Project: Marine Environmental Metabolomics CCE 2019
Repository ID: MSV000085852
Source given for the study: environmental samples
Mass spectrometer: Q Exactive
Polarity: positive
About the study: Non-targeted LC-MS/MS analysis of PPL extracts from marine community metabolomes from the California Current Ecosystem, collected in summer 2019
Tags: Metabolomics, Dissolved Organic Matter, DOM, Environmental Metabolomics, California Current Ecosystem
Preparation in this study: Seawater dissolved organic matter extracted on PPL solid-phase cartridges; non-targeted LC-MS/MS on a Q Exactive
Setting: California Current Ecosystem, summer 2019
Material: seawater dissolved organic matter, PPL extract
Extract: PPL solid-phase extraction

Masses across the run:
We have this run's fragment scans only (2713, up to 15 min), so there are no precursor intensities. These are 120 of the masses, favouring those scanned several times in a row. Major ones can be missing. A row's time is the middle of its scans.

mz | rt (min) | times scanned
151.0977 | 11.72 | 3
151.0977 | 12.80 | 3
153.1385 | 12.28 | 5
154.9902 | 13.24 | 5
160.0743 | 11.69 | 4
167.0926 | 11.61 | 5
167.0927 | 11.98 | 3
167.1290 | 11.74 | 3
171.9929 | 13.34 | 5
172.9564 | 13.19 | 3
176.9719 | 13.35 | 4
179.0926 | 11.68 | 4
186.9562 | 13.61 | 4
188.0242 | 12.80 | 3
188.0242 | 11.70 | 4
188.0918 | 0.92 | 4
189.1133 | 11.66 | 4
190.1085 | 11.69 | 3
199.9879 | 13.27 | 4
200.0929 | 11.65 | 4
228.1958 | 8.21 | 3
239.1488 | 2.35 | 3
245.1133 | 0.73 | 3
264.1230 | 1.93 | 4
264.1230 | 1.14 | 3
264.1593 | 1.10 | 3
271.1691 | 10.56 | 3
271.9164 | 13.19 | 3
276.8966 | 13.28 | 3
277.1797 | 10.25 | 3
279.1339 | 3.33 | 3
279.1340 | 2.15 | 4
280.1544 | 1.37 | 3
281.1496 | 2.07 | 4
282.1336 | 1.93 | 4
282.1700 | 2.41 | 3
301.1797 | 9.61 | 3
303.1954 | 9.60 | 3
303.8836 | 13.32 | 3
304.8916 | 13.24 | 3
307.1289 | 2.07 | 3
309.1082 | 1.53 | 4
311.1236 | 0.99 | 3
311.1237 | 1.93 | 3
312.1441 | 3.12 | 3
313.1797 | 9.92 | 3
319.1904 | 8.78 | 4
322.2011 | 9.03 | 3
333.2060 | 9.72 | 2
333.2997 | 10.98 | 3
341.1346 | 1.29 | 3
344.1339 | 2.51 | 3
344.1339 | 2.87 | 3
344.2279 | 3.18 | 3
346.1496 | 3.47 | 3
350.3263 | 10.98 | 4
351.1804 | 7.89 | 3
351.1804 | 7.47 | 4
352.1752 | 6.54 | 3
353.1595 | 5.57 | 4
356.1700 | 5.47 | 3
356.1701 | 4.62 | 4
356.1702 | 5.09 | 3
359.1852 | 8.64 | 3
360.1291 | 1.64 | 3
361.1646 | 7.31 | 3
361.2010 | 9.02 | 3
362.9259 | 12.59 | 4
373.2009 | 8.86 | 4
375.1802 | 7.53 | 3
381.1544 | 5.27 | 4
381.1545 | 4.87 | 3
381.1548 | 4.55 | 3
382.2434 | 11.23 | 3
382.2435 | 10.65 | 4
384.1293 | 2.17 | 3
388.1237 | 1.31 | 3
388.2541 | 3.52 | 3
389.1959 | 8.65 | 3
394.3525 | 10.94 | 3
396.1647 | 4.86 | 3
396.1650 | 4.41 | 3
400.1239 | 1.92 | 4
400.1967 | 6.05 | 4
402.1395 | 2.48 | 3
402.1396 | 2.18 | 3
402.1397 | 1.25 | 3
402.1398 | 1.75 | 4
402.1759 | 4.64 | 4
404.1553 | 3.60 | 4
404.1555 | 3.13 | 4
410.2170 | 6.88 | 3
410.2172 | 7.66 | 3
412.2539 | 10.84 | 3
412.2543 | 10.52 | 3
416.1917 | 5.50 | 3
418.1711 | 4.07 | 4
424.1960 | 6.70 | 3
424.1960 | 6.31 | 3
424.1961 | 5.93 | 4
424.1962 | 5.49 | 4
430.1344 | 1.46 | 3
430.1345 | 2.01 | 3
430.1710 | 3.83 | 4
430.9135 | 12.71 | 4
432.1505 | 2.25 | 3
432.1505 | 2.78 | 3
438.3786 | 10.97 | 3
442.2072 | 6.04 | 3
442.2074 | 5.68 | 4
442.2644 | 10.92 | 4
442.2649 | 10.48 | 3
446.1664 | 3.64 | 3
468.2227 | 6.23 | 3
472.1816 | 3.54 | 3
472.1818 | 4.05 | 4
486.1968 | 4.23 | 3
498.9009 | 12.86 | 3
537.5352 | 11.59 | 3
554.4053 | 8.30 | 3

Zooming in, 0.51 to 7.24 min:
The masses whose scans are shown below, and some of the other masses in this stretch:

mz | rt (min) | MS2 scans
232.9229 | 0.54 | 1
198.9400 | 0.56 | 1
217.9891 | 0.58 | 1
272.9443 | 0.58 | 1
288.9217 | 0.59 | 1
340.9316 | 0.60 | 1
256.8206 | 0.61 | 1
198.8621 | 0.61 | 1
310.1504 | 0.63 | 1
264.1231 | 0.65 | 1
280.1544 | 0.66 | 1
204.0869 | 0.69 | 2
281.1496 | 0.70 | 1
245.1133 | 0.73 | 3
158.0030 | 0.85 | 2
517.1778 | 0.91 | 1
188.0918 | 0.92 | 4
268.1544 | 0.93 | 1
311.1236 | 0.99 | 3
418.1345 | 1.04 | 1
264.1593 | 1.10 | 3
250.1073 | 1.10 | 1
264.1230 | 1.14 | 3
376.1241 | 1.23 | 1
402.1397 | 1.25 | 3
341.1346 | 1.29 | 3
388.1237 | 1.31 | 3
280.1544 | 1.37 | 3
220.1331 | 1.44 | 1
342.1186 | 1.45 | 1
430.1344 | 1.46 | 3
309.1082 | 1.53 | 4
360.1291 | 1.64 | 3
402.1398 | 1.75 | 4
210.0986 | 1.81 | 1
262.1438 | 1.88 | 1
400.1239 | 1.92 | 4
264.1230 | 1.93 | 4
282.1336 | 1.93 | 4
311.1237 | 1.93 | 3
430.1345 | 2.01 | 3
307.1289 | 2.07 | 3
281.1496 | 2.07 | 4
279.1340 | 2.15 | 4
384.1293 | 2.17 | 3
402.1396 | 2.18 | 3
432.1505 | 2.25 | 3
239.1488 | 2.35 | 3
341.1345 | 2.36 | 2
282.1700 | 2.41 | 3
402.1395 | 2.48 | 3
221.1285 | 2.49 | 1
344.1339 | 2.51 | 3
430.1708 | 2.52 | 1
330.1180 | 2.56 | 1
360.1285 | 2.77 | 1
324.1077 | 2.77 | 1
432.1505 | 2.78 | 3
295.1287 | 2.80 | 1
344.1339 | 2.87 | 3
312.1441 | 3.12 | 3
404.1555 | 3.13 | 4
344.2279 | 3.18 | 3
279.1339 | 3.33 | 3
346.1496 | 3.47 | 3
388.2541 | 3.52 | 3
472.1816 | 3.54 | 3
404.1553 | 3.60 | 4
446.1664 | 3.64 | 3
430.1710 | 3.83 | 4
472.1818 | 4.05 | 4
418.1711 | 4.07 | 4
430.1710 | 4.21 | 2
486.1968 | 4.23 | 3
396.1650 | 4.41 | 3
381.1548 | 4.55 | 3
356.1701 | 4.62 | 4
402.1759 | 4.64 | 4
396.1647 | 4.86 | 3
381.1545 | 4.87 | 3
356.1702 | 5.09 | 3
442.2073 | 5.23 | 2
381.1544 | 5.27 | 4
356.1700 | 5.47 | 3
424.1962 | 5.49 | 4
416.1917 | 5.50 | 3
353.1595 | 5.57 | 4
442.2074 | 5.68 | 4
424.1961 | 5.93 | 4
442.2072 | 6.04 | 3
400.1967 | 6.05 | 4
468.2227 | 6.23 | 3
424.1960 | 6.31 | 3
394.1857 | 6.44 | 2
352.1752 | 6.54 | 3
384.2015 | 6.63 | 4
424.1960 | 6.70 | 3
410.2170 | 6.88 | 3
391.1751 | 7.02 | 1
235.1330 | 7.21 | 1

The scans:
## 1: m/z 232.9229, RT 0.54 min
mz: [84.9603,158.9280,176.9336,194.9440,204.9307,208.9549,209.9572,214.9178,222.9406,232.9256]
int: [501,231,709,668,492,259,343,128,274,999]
Reads as inorganic or metal-containing ion.

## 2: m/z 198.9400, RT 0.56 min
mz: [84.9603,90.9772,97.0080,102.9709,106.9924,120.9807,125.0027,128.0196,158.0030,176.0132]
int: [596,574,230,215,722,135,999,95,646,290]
Reads as inorganic or metal-containing ion. A better scan would help confirm this.

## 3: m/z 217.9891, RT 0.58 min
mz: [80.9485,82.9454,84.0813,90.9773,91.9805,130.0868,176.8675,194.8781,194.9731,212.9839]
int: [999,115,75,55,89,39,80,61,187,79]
Reads as inorganic or metal-containing ion.

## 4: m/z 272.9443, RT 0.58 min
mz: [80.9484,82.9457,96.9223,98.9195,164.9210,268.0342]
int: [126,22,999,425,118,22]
Reads as inorganic or metal-containing ion.

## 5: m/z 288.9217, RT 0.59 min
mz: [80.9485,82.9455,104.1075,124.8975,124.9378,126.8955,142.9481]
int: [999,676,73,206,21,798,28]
Reads as inorganic or metal-containing ion.

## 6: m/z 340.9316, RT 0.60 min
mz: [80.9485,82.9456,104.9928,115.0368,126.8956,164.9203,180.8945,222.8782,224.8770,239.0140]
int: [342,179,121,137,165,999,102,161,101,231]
Reads as inorganic or metal-containing ion.

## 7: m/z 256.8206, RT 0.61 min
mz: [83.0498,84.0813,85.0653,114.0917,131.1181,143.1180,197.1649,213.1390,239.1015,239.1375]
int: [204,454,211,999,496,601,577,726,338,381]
Reads as inorganic or metal-containing ion. A better scan would help confirm this.

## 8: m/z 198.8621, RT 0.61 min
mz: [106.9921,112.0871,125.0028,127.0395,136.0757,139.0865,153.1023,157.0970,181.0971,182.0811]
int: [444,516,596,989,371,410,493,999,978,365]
Formula: undetermined. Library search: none.

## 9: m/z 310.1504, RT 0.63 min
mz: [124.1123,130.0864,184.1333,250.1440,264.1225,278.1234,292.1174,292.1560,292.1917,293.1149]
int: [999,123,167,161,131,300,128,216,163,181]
Ion formula probably C12H24NO8+. A better scan would help confirm this.
Fragment ions: 184.1333 C10H18NO2+ | 130.0864 C6H12NO2+ | 124.1123 C8H14N+

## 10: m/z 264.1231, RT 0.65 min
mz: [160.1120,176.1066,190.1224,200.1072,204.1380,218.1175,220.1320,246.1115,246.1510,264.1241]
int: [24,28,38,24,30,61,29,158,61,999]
The ion is C14H18NO4+. A better scan would help confirm this.

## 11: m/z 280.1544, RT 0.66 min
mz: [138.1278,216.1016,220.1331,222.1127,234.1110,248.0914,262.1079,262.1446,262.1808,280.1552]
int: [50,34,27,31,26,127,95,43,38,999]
Ion formula probably C15H22NO4+. A better scan would help confirm this.

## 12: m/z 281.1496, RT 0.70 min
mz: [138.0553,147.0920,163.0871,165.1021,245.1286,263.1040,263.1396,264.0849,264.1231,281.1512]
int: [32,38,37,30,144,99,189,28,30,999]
The ion is C14H21N2O4+. A better scan would help confirm this.
Fragment ions: 281.1512 C14H21N2O4+ precursor | 264.1231 C14H18NO4+ | 263.1396 C14H19N2O3+ | 245.1286 C14H17N2O2+ | 165.1021 C9H13N2O+ | 163.0871 C9H11N2O+ | 147.0920 C9H11N2+ | 138.0553 C7H8NO2+

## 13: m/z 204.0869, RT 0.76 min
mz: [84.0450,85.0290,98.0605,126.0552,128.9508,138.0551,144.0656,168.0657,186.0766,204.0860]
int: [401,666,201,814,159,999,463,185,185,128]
[M+H-H2O]+ of C8H15NO6; best candidate, uncertain: N-acetylglucosamine, CC(=O)NC1C(O)OC(CO)C(O)C1O.
Structure candidates, most likely first: N-acetylglucosamine, CC(=O)NC1C(O)OC(CO)C(O)C1O as [M+H-H2O]+ (0.55) | N-Acetyl-glucopyranosylamine, CC(=O)NC1OC(CO)C(O)C(O)C1O as [M+H-H2O]+ (0.09) | CC1=NC2C(O1)OC(CO)C(O)C2O as [M+H]+ (0.03) | not listed (0.33)
Fragment ions: 204.0860 C8H14NO5+ precursor | 186.0766 C8H12NO4+ | 168.0657 C8H10NO3+ | 144.0656 C6H10NO3+ | 138.0551 C7H8NO2+ | 126.0552 C6H8NO2+ | 98.0605 C5H8NO+ | 85.0290 C4H5O2+ | 84.0450 C4H6NO+

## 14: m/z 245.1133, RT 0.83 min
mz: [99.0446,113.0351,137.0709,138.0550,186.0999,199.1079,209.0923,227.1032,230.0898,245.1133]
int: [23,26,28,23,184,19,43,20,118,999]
[M+H]+ of C10H16N2O5, probably Palythine, COC1=C(NCC(=O)O)CC(O)(CO)CC1=N. Likely class: Carboxylic acids and derivatives.
Structure candidates for C10H16N2O5 [M+H]+, most likely first: Palythine, COC1=C(NCC(=O)O)CC(O)(CO)CC1=N (0.75) | not listed (0.25)
Fragment ions: 245.1133 C10H17N2O5+ precursor | 230.0898 C9H14N2O5+• | 227.1032 C10H15N2O4+ | 209.0923 C10H13N2O3+ | 199.1079 C9H15N2O3+ | 138.0550 C7H8NO2+ | 137.0709 C7H9N2O+ | 113.0351 C4H5N2O2+ | 99.0446 C5H7O2+

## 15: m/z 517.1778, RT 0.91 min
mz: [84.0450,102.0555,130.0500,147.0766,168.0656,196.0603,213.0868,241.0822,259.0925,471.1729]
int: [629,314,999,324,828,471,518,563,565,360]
Ion formula probably C20H29N4O12+. Likely class: Carboxylic acids and derivatives.
Fragment ions: 471.1729 C19H27N4O10+ | 259.0925 C10H15N2O6+ | 241.0822 C10H13N2O5+ | 213.0868 C9H13N2O4+ | 196.0603 C9H10NO4+ | 168.0656 C8H10NO3+ | 147.0766 C5H11N2O3+ | 130.0500 C5H8NO3+ | 102.0555 C4H8NO2+ | 84.0450 C4H6NO+

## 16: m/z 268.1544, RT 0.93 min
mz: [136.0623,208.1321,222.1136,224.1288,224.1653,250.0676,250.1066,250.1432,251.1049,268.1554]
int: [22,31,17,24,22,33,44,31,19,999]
Ion C14H22NO4+, likely [M+H]+ of C14H21NO4; structure open. A better scan would help confirm this.
Fragment ions: 268.1554 C14H22NO4+ precursor | 224.1653 C13H22NO2+ | 224.1288 C12H18NO3+ | 222.1136 C12H16NO3+

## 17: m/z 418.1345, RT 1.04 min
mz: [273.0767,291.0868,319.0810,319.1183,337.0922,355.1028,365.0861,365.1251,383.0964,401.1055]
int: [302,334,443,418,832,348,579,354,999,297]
Ion formula probably C17H24NO11+.

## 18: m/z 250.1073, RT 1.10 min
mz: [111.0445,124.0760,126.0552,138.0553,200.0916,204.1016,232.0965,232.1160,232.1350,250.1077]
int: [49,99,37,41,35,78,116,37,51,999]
The ion is C13H16NO4+.
Fragment ions: 250.1077 C13H16NO4+ precursor | 200.0916 C9H14NO4+ | 138.0553 C7H8NO2+ | 126.0552 C6H8NO2+ | 124.0760 C7H10NO+ | 111.0445 C6H7O2+

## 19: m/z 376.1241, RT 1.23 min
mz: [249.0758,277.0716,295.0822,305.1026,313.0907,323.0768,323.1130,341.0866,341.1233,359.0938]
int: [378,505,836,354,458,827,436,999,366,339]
Ion C15H22NO10+, likely [M+NH4]+ of C15H18O10; structure open.
Fragment ions: 323.0768 C15H15O8+ | 295.0822 C14H15O7+ | 277.0716 C14H13O6+ | 249.0758 C13H13O5+

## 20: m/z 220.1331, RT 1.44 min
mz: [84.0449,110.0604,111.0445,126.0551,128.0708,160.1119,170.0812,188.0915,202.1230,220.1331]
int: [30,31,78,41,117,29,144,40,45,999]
Ion C13H18NO2+, likely [M+H]+ of C13H17NO2; structure open.
Fragment ions: 220.1331 C13H18NO2+ precursor | 202.1230 C13H16NO+ | 160.1119 C11H14N+ | 128.0708 C6H10NO2+ | 126.0551 C6H8NO2+ | 111.0445 C6H7O2+ | 110.0604 C6H8NO+ | 84.0449 C4H6NO+

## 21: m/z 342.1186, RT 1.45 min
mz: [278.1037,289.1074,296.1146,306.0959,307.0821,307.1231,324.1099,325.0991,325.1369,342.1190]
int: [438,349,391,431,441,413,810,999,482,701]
Ion C15H20NO8+, likely [M+H]+ of C15H19NO8; structure open.
Fragment ions: 342.1190 C15H20NO8+ precursor | 324.1099 C15H18NO7+ | 307.0821 C15H15O7+ | 296.1146 C14H18NO6+ | 278.1037 C14H16NO5+

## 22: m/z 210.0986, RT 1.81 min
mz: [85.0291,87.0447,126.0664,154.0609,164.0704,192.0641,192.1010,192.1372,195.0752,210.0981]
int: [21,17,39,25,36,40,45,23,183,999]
Ion C8H12N5O2+, likely [M+H]+ of C8H11N5O2; structure open.
Structure candidates for C8H11N5O2 [M+H]+, most likely first: 8-Aminocaffeine, Cn1c(=O)c2c(nc(N)n2C)n(C)c1=O (0.07) | 8-hydroxy-6-imino-1,3,9-trimethylpurin-2-one, Cn1c(=N)c2nc(O)n(C)c2n(C)c1=O (0.05) | 2-amino-6-methoxy-7,9-dimethylpurin-8-one, COc1nc(N)nc2c1n(C)c(=O)n2C (0.04) | not listed (0.84)
Fragment ions: 210.0981 C8H12N5O2+ precursor | 195.0752 C7H9N5O2+• | 192.0641 C8H8N4O2+• | 164.0704 C7H8N4O+• | 154.0609 C6H8N3O2+ | 126.0664 C5H8N3O+ | 87.0447 C4H7O2+ | 85.0291 C4H5O2+

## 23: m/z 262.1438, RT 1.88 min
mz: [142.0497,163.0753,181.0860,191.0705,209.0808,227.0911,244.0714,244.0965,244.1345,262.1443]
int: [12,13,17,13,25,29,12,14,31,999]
Ion formula probably C15H20NO3+.
Fragment ions: 262.1443 C15H20NO3+ precursor | 244.1345 C15H18NO2+ | 191.0705 C11H11O3+ | 181.0860 C10H13O3+ | 163.0753 C10H11O2+ | 142.0497 C6H8NO3+

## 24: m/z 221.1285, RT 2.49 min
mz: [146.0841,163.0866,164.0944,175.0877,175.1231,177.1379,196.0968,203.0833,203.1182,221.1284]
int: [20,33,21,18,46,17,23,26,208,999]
Ion C12H17N2O2+, likely [M+H]+ of C12H16N2O2; structure open.
Fragment ions: 221.1284 C12H17N2O2+ precursor | 203.1182 C12H15N2O+ | 175.1231 C11H15N2+ | 175.0877 C10H11N2O+ | 163.0866 C9H11N2O+

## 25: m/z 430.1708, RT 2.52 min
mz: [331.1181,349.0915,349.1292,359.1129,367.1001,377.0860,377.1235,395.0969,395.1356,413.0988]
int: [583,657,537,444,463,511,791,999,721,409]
Ion C19H28NO10+, likely [M+NH4]+ of C19H24O10; structure open.

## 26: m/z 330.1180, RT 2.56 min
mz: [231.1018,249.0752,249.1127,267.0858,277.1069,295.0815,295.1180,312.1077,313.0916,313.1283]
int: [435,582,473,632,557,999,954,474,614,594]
The ion is C14H20NO8+.

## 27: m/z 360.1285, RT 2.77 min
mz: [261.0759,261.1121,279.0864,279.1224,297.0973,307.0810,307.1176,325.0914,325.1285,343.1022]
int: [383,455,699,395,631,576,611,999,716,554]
Ion C15H22NO9+, likely [M+NH4]+ of C15H18O9; structure open.

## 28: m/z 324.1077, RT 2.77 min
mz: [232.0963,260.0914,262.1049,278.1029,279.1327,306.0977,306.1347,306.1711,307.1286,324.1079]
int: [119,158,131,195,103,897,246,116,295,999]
Ion formula probably C15H18NO7+. A better scan would help confirm this.

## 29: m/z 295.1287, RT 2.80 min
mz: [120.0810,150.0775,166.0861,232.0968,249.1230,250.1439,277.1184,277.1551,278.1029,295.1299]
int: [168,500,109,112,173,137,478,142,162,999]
Tentatively NC(=O)CCC(NC(Cc1ccccc1)C(=O)O)C(=O)O or a related isomer (C14H18N2O5, [M+H]+).
Structure candidates for C14H18N2O5 [M+H]+, most likely first: NC(=O)CCC(NC(Cc1ccccc1)C(=O)O)C(=O)O (0.10) | Glutamylphenylalanine, NC(CCC(=O)NC(Cc1ccccc1)C(=O)O)C(=O)O (0.03) | not listed (0.87)
Fragment ions: 295.1299 C14H19N2O5+ precursor | 278.1029 C14H16NO5+ | 277.1184 C14H17N2O4+ | 232.0968 C13H14NO3+ | 166.0861 C9H12NO2+ | 150.0775 C5H12NO4+ | 120.0810 C8H10N+

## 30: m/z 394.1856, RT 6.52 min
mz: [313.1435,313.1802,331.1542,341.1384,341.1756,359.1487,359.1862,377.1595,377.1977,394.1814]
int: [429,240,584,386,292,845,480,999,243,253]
Ion C20H28NO7+, likely [M+NH4]+ of C20H24O7; structure open.

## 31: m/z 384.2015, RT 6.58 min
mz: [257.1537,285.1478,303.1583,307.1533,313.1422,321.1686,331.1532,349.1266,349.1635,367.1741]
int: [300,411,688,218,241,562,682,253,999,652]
Ion formula probably C19H30NO7+. Another ion of the same compound would help confirm this.

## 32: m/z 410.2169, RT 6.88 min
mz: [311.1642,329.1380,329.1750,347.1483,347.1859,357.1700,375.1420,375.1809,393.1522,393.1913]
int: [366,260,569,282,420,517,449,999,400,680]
Losses from the precursor: NH3 to 393.1913, H2O + NH3 to 375.1809. Formula: undetermined. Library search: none.

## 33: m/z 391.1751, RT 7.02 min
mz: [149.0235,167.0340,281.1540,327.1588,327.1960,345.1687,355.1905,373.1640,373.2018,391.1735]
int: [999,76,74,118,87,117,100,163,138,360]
Ion C21H27O7+, likely [M+H]+ of C21H26O7; structure open.
Fragment ions: 391.1735 C21H27O7+ precursor | 281.1540 C19H21O2+ | 167.0340 C8H7O4+ | 149.0235 C8H5O3+

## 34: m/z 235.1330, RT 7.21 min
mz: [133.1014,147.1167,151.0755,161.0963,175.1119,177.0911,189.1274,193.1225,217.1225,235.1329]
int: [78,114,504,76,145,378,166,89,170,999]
Ion C14H19O3+, likely [M+H]+ of C14H18O3; structure open.
Fragment ions: 235.1329 C14H19O3+ precursor | 217.1225 C14H17O2+ | 193.1225 C12H17O2+ | 189.1274 C13H17O+ | 177.0911 C11H13O2+ | 175.1119 C12H15O+ | 161.0963 C11H13O+ | 151.0755 C9H11O2+ | 147.1167 C11H15+

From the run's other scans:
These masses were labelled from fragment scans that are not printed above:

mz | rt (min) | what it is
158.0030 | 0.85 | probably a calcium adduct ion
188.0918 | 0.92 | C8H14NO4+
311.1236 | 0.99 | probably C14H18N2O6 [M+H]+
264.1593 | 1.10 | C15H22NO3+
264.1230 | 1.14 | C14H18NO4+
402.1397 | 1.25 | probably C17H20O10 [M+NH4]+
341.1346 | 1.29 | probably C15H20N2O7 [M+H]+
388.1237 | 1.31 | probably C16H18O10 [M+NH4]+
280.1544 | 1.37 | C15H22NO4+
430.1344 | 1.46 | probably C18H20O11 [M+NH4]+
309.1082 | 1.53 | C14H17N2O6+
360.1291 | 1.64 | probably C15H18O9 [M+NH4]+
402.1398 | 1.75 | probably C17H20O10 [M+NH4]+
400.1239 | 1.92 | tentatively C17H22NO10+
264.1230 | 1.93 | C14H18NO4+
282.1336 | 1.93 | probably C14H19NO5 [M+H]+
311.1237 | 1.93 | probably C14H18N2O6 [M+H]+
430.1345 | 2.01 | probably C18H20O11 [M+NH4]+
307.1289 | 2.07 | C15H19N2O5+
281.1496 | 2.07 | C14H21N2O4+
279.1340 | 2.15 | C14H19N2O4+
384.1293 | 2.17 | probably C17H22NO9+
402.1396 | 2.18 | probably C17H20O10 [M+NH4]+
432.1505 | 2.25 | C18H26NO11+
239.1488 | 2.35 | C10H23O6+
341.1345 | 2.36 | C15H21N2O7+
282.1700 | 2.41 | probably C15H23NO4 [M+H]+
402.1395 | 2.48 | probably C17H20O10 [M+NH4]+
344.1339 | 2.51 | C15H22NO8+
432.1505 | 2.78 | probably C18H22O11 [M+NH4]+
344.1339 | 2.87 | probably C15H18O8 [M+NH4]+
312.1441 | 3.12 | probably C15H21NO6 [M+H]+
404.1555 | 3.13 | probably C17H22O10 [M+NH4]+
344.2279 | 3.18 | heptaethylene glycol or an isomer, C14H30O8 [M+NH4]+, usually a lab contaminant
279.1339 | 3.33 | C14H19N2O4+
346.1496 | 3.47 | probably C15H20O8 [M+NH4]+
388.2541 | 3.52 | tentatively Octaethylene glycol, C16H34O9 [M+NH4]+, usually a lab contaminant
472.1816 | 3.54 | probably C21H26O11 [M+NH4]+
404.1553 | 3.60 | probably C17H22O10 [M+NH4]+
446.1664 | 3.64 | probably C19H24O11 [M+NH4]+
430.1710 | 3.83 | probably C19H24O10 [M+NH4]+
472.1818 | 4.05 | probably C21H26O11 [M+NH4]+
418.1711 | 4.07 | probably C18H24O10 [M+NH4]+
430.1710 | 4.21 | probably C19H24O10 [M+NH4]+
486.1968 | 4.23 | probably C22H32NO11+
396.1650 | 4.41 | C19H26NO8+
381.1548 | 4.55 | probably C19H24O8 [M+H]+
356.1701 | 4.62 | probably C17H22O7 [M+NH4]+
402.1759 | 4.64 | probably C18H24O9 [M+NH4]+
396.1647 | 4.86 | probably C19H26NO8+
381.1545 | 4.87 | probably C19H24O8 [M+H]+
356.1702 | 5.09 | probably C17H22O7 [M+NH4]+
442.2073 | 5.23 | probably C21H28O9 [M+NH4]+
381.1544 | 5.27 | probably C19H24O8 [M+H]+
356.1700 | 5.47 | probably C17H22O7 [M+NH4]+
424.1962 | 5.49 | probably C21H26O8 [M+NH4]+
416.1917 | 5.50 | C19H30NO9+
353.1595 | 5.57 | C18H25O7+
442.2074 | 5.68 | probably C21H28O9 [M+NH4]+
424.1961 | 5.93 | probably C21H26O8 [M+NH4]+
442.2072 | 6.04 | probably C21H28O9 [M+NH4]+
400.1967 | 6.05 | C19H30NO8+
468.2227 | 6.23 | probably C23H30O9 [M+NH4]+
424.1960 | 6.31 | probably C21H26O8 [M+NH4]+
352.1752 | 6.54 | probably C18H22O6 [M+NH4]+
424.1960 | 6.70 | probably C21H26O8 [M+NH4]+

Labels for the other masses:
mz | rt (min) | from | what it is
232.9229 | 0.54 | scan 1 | probably an inorganic or metal-containing ion
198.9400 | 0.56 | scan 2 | probably an inorganic or metal-containing ion
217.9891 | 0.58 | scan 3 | probably an inorganic or metal-containing ion
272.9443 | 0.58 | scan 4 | probably an inorganic or metal-containing ion
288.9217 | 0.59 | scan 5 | probably an inorganic or metal-containing ion
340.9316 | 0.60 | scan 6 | probably an inorganic or metal-containing ion
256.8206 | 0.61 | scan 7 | probably an inorganic or metal-containing ion
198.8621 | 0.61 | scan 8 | no label
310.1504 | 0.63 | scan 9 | tentatively C12H24NO8+
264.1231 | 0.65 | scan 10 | probably C14H18NO4+
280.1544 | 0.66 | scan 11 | tentatively C15H22NO4+
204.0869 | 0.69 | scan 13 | tentatively N-acetylglucosamine, C8H15NO6 [M+H-H2O]+
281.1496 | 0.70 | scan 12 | probably C14H21N2O4+
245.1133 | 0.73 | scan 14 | likely Palythine, C10H16N2O5 [M+H]+
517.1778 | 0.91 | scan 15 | tentatively C20H29N4O12+
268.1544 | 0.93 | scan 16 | probably C14H21NO4 [M+H]+
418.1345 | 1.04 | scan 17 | tentatively C17H24NO11+
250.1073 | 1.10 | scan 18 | C13H16NO4+
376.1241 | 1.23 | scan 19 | probably C15H18O10 [M+NH4]+
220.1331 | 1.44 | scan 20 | probably C13H17NO2 [M+H]+
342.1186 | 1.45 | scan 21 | probably C15H19NO8 [M+H]+
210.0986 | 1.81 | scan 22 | probably C8H11N5O2 [M+H]+
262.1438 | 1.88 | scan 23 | tentatively C15H20NO3+
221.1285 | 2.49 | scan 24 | probably C12H16N2O2 [M+H]+
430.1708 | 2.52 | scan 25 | probably C19H24O10 [M+NH4]+
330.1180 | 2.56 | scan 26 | probably C14H20NO8+
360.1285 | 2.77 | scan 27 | probably C15H18O9 [M+NH4]+
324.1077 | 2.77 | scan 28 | tentatively C15H18NO7+
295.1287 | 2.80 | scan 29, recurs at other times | tentatively NC(=O)CCC(NC(Cc1ccccc1)C(=O)O)C(=O)O or an isomer, C14H18N2O5 [M+H]+ (perhaps background, or a peak's tail)
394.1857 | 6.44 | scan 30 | probably C20H24O7 [M+NH4]+
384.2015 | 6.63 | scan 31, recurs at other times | tentatively C19H30NO7+ (perhaps background, or a peak's tail)
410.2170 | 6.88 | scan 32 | no label
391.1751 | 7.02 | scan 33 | probably C21H26O7 [M+H]+
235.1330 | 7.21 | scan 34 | probably C14H18O3 [M+H]+